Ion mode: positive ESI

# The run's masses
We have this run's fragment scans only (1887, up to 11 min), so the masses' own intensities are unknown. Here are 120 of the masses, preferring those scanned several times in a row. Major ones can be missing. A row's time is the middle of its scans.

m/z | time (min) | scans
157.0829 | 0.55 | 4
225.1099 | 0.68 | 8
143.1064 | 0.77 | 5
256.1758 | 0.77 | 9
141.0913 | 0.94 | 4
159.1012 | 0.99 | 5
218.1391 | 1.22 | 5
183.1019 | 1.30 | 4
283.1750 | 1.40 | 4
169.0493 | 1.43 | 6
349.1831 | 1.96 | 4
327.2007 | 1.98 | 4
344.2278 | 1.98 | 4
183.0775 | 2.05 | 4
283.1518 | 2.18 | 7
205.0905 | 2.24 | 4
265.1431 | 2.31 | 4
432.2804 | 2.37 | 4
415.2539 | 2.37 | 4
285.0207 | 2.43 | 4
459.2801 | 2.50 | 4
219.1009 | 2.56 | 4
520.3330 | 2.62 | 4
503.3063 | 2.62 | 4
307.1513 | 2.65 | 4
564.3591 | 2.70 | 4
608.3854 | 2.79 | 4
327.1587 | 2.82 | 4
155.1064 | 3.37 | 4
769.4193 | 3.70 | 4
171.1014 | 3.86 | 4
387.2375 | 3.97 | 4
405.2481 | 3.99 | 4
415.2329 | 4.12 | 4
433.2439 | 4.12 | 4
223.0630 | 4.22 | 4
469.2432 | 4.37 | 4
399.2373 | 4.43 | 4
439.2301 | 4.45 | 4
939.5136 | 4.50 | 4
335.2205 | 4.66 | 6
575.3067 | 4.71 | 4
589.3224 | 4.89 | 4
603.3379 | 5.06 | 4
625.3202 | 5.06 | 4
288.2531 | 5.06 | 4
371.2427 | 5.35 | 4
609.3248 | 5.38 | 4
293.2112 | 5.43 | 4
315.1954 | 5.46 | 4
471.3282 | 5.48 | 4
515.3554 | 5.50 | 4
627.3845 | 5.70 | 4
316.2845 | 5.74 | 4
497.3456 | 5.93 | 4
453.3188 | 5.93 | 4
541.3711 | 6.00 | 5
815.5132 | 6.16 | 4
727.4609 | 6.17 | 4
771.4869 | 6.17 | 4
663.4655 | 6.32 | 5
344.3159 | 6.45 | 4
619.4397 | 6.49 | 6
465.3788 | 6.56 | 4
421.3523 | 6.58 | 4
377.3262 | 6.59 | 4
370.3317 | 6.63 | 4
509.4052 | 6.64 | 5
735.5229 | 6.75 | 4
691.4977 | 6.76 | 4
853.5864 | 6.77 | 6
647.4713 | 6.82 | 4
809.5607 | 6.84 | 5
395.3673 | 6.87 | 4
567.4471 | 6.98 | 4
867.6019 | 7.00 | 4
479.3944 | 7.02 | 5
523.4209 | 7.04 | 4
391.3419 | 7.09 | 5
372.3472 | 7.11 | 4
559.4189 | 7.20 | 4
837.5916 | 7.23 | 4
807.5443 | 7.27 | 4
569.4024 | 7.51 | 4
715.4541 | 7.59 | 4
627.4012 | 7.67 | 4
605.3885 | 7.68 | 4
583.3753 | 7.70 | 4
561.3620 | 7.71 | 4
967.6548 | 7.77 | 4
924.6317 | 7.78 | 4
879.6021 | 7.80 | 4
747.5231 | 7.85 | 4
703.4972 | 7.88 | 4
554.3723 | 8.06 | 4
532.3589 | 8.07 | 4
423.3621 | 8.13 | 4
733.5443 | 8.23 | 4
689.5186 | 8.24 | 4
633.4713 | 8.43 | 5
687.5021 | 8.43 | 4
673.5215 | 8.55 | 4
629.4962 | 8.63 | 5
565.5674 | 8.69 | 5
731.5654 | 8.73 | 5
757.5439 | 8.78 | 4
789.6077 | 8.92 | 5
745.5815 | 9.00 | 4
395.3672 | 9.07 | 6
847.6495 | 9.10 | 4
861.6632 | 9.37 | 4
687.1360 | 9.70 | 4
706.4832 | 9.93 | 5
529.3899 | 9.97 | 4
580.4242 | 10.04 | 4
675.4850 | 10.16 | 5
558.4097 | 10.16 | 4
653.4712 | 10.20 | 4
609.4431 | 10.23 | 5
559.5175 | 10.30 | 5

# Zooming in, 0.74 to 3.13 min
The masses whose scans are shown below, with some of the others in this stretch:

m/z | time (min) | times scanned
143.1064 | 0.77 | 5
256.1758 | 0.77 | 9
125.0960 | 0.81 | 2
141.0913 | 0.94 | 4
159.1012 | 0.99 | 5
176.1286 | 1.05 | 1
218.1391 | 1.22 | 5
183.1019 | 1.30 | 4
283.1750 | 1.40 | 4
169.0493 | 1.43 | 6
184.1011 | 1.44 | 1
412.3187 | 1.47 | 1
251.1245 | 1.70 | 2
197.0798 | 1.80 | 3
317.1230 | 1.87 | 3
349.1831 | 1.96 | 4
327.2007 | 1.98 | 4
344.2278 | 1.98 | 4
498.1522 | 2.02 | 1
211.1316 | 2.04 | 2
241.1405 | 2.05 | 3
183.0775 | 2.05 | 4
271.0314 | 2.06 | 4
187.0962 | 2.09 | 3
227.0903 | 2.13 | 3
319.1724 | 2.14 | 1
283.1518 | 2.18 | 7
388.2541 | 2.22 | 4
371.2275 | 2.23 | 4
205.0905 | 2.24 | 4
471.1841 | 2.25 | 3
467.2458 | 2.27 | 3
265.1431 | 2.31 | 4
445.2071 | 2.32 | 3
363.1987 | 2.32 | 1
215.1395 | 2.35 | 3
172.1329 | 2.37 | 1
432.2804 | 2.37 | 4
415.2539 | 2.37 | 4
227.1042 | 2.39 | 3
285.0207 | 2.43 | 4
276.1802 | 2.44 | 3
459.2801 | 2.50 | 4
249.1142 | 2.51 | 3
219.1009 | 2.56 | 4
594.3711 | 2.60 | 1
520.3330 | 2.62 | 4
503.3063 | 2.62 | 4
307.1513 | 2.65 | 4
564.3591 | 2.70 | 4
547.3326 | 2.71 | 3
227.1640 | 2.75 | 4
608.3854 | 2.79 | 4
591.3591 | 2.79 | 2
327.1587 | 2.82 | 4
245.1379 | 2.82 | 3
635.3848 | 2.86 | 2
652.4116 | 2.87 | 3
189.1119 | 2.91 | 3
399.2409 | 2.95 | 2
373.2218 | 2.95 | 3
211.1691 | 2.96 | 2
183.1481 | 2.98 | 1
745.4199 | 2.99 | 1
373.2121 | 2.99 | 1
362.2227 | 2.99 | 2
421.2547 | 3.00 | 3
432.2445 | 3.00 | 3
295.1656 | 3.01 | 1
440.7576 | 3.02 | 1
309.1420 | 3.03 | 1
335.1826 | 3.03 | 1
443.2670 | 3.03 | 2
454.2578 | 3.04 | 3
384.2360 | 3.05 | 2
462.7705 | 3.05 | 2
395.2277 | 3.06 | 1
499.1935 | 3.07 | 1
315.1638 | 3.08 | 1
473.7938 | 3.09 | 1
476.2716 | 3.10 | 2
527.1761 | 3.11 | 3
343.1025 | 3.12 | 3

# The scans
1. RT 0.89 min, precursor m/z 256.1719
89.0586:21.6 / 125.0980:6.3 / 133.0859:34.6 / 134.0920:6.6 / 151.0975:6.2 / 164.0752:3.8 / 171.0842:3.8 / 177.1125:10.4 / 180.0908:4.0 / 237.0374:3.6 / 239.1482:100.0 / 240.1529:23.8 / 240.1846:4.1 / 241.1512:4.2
Formula: undetermined. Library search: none.

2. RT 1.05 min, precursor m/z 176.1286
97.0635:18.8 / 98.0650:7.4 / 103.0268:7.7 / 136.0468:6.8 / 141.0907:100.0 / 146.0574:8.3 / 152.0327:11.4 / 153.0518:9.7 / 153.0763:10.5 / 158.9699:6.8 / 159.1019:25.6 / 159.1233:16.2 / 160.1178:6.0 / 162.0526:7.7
Ion C8H18NO3+, likely [M+NH4]+ of C8H14O3; structure open. A better scan would help confirm this.
Assigned peaks:
  159.1019 C8H15O3+ (NH3 lost)
  141.0907 C8H13O2+ (H2O + NH3 lost)

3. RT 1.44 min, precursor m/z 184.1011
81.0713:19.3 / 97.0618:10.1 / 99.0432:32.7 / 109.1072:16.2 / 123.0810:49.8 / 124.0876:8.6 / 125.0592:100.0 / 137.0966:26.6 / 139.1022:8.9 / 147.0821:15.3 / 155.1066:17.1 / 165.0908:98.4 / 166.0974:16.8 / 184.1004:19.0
Formula: undetermined. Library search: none.

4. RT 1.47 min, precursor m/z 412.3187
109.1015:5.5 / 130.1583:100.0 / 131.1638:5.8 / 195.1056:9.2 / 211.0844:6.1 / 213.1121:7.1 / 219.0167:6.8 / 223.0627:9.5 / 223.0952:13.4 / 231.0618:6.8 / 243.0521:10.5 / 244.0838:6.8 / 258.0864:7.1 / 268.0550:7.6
Small ions: 130.1583 C8H20N+, 109.1015 C8H13+. Formula: undetermined. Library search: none.

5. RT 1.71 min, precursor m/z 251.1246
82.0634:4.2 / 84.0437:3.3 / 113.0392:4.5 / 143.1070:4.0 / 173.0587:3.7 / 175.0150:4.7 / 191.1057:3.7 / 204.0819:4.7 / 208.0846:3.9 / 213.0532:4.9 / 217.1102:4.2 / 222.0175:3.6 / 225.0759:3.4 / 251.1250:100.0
Ion formula probably C12H20NaO4+. A better scan would help confirm this.

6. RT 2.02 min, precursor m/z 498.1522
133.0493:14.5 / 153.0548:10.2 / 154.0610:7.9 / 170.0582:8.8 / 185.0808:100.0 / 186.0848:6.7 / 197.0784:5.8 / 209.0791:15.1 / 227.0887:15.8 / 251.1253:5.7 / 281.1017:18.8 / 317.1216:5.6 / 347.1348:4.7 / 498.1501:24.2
Small ions: 154.0610 C6H8N3O2+, 153.0548 C8H9O3+. Formula: undetermined. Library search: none.

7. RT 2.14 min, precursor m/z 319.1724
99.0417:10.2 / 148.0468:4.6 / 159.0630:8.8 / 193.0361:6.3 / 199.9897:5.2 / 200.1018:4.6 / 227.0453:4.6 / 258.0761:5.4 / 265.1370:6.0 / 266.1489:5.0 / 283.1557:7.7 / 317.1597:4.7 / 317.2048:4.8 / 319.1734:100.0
Ion formula probably C13H28NaO7+. Another ion of the same compound would help confirm this.

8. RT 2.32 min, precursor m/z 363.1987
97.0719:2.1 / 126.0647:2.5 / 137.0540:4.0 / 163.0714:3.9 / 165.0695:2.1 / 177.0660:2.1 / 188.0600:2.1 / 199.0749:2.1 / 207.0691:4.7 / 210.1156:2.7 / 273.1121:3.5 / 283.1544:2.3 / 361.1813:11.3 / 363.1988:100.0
Ion formula probably C15H32NaO8+. Another ion of the same compound would help confirm this.

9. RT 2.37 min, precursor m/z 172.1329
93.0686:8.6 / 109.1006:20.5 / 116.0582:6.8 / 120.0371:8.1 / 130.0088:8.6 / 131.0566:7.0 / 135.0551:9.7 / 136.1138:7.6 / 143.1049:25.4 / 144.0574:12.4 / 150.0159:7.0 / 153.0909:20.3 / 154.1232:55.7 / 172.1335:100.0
The ion is C9H18NO2+. Possibly formed in the source.

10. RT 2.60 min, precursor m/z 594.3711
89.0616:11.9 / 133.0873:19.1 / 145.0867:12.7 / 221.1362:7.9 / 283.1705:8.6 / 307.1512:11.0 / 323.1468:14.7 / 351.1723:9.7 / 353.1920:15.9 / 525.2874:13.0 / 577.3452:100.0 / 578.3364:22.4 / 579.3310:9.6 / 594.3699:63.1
The ion is C25H56NO14+. A better scan would help confirm this.

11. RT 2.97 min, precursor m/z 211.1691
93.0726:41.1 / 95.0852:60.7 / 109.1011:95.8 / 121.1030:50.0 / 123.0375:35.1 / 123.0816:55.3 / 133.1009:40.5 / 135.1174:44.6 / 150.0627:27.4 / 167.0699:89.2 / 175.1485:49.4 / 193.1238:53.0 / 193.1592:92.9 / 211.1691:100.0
The ion is C13H23O2+. Possibly formed in the source.

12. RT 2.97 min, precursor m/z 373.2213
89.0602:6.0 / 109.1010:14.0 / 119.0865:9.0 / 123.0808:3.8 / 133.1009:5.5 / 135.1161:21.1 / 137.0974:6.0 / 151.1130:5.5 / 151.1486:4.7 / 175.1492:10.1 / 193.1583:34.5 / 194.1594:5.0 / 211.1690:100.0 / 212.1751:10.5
Tentatively CC1=C(CCC(C)OC2OC(CO)C(O)C(O)C2O)C(C)(C)CC(=O)C1 or a related isomer (C19H32O7, [M+H]+). Class: Fatty Acyls.
Assigned peaks:
  211.1690 C13H23O2+ (C6H10O5 lost)
  193.1583 C13H21O+ (C6H12O6 lost)
  151.1486 C11H19+
  135.1161 C10H15+
  133.1009 C10H13+
  109.1010 C8H13+
  89.0602 C4H9O2+

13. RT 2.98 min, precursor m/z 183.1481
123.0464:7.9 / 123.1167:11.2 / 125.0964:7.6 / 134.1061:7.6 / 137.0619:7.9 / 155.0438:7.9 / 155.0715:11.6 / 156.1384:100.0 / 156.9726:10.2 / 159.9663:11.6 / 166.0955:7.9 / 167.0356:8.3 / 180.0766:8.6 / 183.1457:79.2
Small ions: 156.1384 C9H18NO+, 125.0964 C8H13O+, 123.1167 C9H15+. Formula: undetermined. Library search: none.

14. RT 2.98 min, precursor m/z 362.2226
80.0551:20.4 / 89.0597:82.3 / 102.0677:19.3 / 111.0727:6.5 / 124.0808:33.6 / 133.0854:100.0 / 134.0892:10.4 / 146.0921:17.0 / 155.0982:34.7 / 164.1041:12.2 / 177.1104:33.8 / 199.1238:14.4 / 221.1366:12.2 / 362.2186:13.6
Small ions: 146.0921 C5H12N3O2+, 89.0597 C4H9O2+. Often a marker: 89.0597 (polyethylene glycol unit); isomers are possible. Formula: undetermined. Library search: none.

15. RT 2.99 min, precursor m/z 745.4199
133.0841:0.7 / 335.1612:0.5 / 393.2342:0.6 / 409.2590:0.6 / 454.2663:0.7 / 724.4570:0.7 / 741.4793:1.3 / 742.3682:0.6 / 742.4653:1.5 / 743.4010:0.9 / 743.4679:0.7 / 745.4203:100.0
Ion formula probably C32H66NaO17+. A better scan would help confirm this.

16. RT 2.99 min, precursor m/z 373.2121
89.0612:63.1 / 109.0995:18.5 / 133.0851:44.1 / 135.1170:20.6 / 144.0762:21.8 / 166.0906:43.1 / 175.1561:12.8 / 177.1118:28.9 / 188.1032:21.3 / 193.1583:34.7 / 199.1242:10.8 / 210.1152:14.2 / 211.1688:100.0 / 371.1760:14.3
Small ions: 144.0762 C5H10N3O2+, 135.1170 C10H15+. Formula: undetermined. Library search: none.

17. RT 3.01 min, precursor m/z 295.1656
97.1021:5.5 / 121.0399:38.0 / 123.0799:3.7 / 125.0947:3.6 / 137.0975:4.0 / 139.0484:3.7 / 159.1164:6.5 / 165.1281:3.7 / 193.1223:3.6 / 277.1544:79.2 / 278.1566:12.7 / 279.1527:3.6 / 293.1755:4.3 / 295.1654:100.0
Ion formula probably C15H23N2O4+.
Assigned peaks:
  295.1654 precursor
  277.1544 C15H21N2O3+ (H2O lost)
  193.1223 C12H17O2+ (C3H6N2O2 lost)
  165.1281 C11H17O+ (C4H6N2O3 lost)
  159.1164 C12H15+ (C3H8N2O4 lost)
  123.0799 C8H11O+ (C7H12N2O3 lost)
  121.0399 C6H5N2O+ (C9H18O3 lost)

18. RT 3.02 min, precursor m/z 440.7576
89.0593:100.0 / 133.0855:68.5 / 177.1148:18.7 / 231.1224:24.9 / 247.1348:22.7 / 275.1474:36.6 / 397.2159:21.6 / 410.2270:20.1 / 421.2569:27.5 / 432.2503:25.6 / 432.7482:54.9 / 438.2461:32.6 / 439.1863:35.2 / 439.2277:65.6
Small ions: 89.0593 C4H9O2+. Often a marker: 89.0593 (polyethylene glycol unit); isomers are possible. Formula: undetermined. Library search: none.

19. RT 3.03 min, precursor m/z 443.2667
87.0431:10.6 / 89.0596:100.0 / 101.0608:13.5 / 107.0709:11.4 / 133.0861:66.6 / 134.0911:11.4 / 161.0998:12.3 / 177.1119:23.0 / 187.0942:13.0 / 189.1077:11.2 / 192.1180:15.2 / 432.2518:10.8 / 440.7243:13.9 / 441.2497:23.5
Small ions: 133.0861 C6H13O3+, 107.0709 C4H11O3+, 89.0596 C4H9O2+. Often a marker: 133.0861 (polyethylene glycol unit), 89.0596 (polyethylene glycol unit); isomers are possible. Formula: undetermined. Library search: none.

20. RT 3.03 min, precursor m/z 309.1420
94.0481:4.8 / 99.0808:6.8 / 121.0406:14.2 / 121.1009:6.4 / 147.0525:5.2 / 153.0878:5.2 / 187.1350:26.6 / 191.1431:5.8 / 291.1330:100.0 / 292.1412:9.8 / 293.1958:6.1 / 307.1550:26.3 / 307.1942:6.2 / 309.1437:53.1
Small ions: 121.1009 C9H13+, 99.0808 C6H11O+. Formula: undetermined. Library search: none.

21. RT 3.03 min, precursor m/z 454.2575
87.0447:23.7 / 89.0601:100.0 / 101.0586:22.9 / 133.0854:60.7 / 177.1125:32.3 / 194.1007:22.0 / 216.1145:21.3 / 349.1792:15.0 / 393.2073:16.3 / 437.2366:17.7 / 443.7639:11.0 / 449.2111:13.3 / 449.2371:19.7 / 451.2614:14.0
Small ions: 89.0601 C4H9O2+, 87.0447 C4H7O2+. Often a marker: 89.0601 (polyethylene glycol unit); isomers are possible. Formula: undetermined. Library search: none.

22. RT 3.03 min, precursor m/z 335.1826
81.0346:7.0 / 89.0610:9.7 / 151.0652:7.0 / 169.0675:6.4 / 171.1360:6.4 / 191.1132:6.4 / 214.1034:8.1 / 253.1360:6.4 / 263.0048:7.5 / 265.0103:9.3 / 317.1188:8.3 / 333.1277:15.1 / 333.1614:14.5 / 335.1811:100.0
Ion formula probably C17H28NaO5+. A better scan would help confirm this.

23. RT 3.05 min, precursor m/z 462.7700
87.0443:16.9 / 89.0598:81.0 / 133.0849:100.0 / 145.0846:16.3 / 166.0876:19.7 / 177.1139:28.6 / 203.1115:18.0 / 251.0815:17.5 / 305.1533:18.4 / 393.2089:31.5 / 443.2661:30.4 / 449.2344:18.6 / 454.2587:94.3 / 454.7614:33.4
Small ions: 89.0598 C4H9O2+, 87.0443 C4H7O2+. Often a marker: 89.0598 (polyethylene glycol unit); isomers are possible. Formula: undetermined. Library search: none.

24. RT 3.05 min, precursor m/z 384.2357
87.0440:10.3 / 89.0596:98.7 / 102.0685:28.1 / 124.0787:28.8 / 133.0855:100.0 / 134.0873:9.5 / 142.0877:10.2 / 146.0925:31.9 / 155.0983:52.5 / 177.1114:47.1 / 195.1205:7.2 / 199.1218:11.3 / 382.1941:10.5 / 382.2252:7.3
Small ions: 89.0596 C4H9O2+, 87.0440 C4H7O2+. Often a marker: 89.0596 (polyethylene glycol unit); isomers are possible. Formula: undetermined. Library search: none.

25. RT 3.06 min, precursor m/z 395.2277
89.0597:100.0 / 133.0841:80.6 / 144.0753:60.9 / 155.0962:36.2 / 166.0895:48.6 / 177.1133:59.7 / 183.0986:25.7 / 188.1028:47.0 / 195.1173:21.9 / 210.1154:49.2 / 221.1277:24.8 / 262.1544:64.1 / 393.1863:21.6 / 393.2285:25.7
Small ions: 89.0597 C4H9O2+. Often a marker: 89.0597 (polyethylene glycol unit); isomers are possible. Formula: undetermined. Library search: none.

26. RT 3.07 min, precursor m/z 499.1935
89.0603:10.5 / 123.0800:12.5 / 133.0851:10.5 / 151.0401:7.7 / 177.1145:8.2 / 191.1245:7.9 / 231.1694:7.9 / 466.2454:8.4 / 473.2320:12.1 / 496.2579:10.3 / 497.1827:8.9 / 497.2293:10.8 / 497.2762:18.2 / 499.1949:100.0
Ion formula probably C25H32NaO9+. A better scan would help confirm this.

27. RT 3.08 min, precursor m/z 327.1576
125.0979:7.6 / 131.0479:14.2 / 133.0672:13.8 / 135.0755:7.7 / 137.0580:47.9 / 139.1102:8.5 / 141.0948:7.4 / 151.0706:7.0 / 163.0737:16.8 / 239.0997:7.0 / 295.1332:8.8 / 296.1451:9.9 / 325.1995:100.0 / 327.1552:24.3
The ion is C20H23O4+. A better scan would help confirm this. Some main peaks are unassigned, so the spectrum may be mixed.

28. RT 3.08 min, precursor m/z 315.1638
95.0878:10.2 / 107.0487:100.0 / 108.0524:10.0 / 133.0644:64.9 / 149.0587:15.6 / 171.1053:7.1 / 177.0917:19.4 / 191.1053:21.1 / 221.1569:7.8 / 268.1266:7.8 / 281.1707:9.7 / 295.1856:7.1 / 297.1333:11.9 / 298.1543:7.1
Formula: undetermined. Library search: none.

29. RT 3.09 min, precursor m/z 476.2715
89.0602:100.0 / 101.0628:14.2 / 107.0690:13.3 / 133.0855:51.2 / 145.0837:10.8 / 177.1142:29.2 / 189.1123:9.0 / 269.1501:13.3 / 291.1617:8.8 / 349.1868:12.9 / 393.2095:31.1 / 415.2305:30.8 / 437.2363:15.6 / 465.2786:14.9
Ion formula probably C20H38N5O8+. The call may need more than this one scan.
Assigned peaks:
  415.2305 C19H33N3O7+•
  269.1501 C13H21N2O4+
  177.1142 C9H13N4+
  133.0855 C6H13O3+
  89.0602 C4H9O2+

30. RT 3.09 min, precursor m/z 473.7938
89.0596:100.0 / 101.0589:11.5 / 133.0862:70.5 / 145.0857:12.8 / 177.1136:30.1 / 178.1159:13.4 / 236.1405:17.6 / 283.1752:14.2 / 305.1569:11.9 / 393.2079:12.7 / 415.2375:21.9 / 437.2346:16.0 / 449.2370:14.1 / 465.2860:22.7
Small ions: 145.0857 C7H13O3+, 133.0862 C6H13O3+, 89.0596 C4H9O2+. Often a marker: 133.0862 (polyethylene glycol unit), 89.0596 (polyethylene glycol unit); isomers are possible. Formula: undetermined. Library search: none.

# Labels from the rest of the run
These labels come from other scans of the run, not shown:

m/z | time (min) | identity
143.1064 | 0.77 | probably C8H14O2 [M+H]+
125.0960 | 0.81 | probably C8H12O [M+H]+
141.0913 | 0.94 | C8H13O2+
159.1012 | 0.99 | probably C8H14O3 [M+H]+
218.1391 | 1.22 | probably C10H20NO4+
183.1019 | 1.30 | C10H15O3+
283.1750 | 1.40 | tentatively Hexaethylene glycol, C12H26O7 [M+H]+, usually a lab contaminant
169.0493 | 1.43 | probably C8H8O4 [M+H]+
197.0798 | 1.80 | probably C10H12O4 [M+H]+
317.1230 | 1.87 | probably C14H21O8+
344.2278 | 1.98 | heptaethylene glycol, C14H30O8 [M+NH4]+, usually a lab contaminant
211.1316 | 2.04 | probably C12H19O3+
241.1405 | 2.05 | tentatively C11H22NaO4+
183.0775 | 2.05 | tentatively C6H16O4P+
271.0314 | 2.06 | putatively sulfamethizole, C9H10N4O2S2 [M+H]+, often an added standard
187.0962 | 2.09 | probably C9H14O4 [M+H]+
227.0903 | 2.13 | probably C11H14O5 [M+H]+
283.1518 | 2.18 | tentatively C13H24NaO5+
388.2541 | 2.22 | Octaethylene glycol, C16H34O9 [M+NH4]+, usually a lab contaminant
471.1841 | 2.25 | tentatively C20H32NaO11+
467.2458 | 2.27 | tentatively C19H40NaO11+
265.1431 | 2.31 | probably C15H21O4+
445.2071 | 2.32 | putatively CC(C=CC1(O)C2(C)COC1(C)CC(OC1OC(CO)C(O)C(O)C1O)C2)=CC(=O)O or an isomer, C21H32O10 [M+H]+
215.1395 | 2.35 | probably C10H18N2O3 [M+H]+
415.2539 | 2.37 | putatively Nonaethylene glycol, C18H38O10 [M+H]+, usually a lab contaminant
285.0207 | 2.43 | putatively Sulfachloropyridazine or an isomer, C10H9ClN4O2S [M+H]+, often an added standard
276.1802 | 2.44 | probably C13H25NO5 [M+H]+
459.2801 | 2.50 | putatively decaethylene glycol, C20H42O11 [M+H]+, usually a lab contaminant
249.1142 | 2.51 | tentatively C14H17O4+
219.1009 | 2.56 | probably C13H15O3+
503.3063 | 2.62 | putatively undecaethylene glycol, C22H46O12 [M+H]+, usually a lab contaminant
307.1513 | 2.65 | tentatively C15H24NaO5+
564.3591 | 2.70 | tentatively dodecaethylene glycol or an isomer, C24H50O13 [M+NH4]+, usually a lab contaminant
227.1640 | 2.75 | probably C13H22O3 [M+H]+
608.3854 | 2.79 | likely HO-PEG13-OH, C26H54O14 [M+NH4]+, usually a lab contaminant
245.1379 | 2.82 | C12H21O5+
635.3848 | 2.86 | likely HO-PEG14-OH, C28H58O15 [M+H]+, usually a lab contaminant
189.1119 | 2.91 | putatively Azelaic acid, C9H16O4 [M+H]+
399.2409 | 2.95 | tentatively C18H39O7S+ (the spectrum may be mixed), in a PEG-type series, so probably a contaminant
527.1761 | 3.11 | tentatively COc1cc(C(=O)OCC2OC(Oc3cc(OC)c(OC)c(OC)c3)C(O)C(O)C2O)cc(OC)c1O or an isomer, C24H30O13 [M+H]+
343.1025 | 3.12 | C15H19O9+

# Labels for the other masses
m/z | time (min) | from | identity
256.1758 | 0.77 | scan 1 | no label
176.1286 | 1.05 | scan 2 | probably C8H14O3 [M+NH4]+
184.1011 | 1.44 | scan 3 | no label
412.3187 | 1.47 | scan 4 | no label
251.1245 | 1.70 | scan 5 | tentatively C12H20NaO4+
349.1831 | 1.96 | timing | probably [M+Na]+ of the molecule that gives 344.2278 (heptaethylene glycol), usually a lab contaminant
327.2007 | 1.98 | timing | probably [M+H]+ of the molecule that gives 344.2278 (heptaethylene glycol), usually a lab contaminant
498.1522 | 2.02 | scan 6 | no label
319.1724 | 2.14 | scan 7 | tentatively C13H28NaO7+
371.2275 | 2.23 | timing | probably [M+H]+ of the molecule that gives 388.2541 (Octaethylene glycol), usually a lab contaminant
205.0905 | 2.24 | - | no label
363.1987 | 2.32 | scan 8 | tentatively C15H32NaO8+
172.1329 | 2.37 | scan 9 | probably C9H18NO2+
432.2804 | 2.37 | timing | probably [M+NH4]+ of the molecule that gives 415.2539 (putatively Nonaethylene glycol), usually a lab contaminant
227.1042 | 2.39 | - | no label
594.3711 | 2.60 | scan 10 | probably C25H56NO14+
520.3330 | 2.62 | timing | probably [M+NH4]+ of the molecule that gives 503.3063 (putatively undecaethylene glycol), usually a lab contaminant
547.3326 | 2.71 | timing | probably [M+H]+ of the molecule that gives 564.3591 (tentatively dodecaethylene glycol or an isomer), usually a lab contaminant
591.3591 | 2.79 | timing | probably [M+H]+ of the molecule that gives 608.3854 (likely HO-PEG13-OH), usually a lab contaminant
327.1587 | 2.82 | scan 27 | probably C20H23O4+ (the spectrum may be mixed)
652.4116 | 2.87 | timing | probably [M+NH4]+ of the molecule that gives 635.3848 (likely HO-PEG14-OH), usually a lab contaminant
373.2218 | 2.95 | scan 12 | tentatively CC1=C(CCC(C)OC2OC(CO)C(O)C(O)C2O)C(C)(C)CC(=O)C1 or an isomer, C19H32O7 [M+H]+
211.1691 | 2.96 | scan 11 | probably C13H23O2+
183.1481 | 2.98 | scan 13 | no label
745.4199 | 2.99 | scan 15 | tentatively C32H66NaO17+
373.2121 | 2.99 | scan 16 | no label
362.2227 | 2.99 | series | likely a PEG-type polymer or detergent, in a series with steps of C2H4O
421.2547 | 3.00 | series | likely a PEG-type polymer or detergent, in a series with steps of C2H4O
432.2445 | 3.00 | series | likely a PEG-type polymer or detergent, in a series with steps of C2H4O
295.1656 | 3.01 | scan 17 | tentatively C15H23N2O4+
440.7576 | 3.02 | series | likely a PEG-type polymer or detergent, in a series with steps of C2H4O
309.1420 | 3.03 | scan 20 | no label
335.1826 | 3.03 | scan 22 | tentatively C17H28NaO5+
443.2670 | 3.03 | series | likely a PEG-type polymer or detergent, in a series with steps of C2H4O
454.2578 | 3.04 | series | likely a PEG-type polymer or detergent, in a series with steps of C2H4O
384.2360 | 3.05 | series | likely a PEG-type polymer or detergent, in a series with steps of C2H4O
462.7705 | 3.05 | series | likely a PEG-type polymer or detergent, in a series with steps of C2H4O
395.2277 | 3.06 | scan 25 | no label
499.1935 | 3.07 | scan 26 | tentatively C25H32NaO9+
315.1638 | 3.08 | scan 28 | no label
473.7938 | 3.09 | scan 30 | no label
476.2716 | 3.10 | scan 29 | tentatively C20H38N5O8+

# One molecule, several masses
- At 1.98 min, 3 masses probably come from one molecule, heptaethylene glycol (C14H30O8), usually a lab contaminant: 344.2278 [M+NH4]+, 327.2007 [M+H]+ and 349.1831 [M+Na]+.
- At 2.22 min, 2 masses probably come from one molecule, Octaethylene glycol (C16H34O9), usually a lab contaminant: 388.2541 [M+NH4]+ and 371.2275 [M+H]+.
- At 2.37 min, 2 masses probably come from one molecule, putatively Nonaethylene glycol (C18H38O10), usually a lab contaminant: 415.2539 [M+H]+ and 432.2804 [M+NH4]+.
- At 2.62 min, 2 masses probably come from one molecule, putatively undecaethylene glycol (C22H46O12), usually a lab contaminant: 503.3063 [M+H]+ and 520.3330 [M+NH4]+.
- At 2.70 min, 2 masses probably come from one molecule, tentatively dodecaethylene glycol or an isomer (C24H50O13), usually a lab contaminant: 564.3591 [M+NH4]+ and 547.3326 [M+H]+.
- At 2.79 min, 2 masses probably come from one molecule, likely HO-PEG13-OH (C26H54O14), usually a lab contaminant: 608.3854 [M+NH4]+ and 591.3591 [M+H]+.
- At 2.86 min, 2 masses probably come from one molecule, likely HO-PEG14-OH (C28H58O15), usually a lab contaminant: 635.3848 [M+H]+ and 652.4116 [M+NH4]+.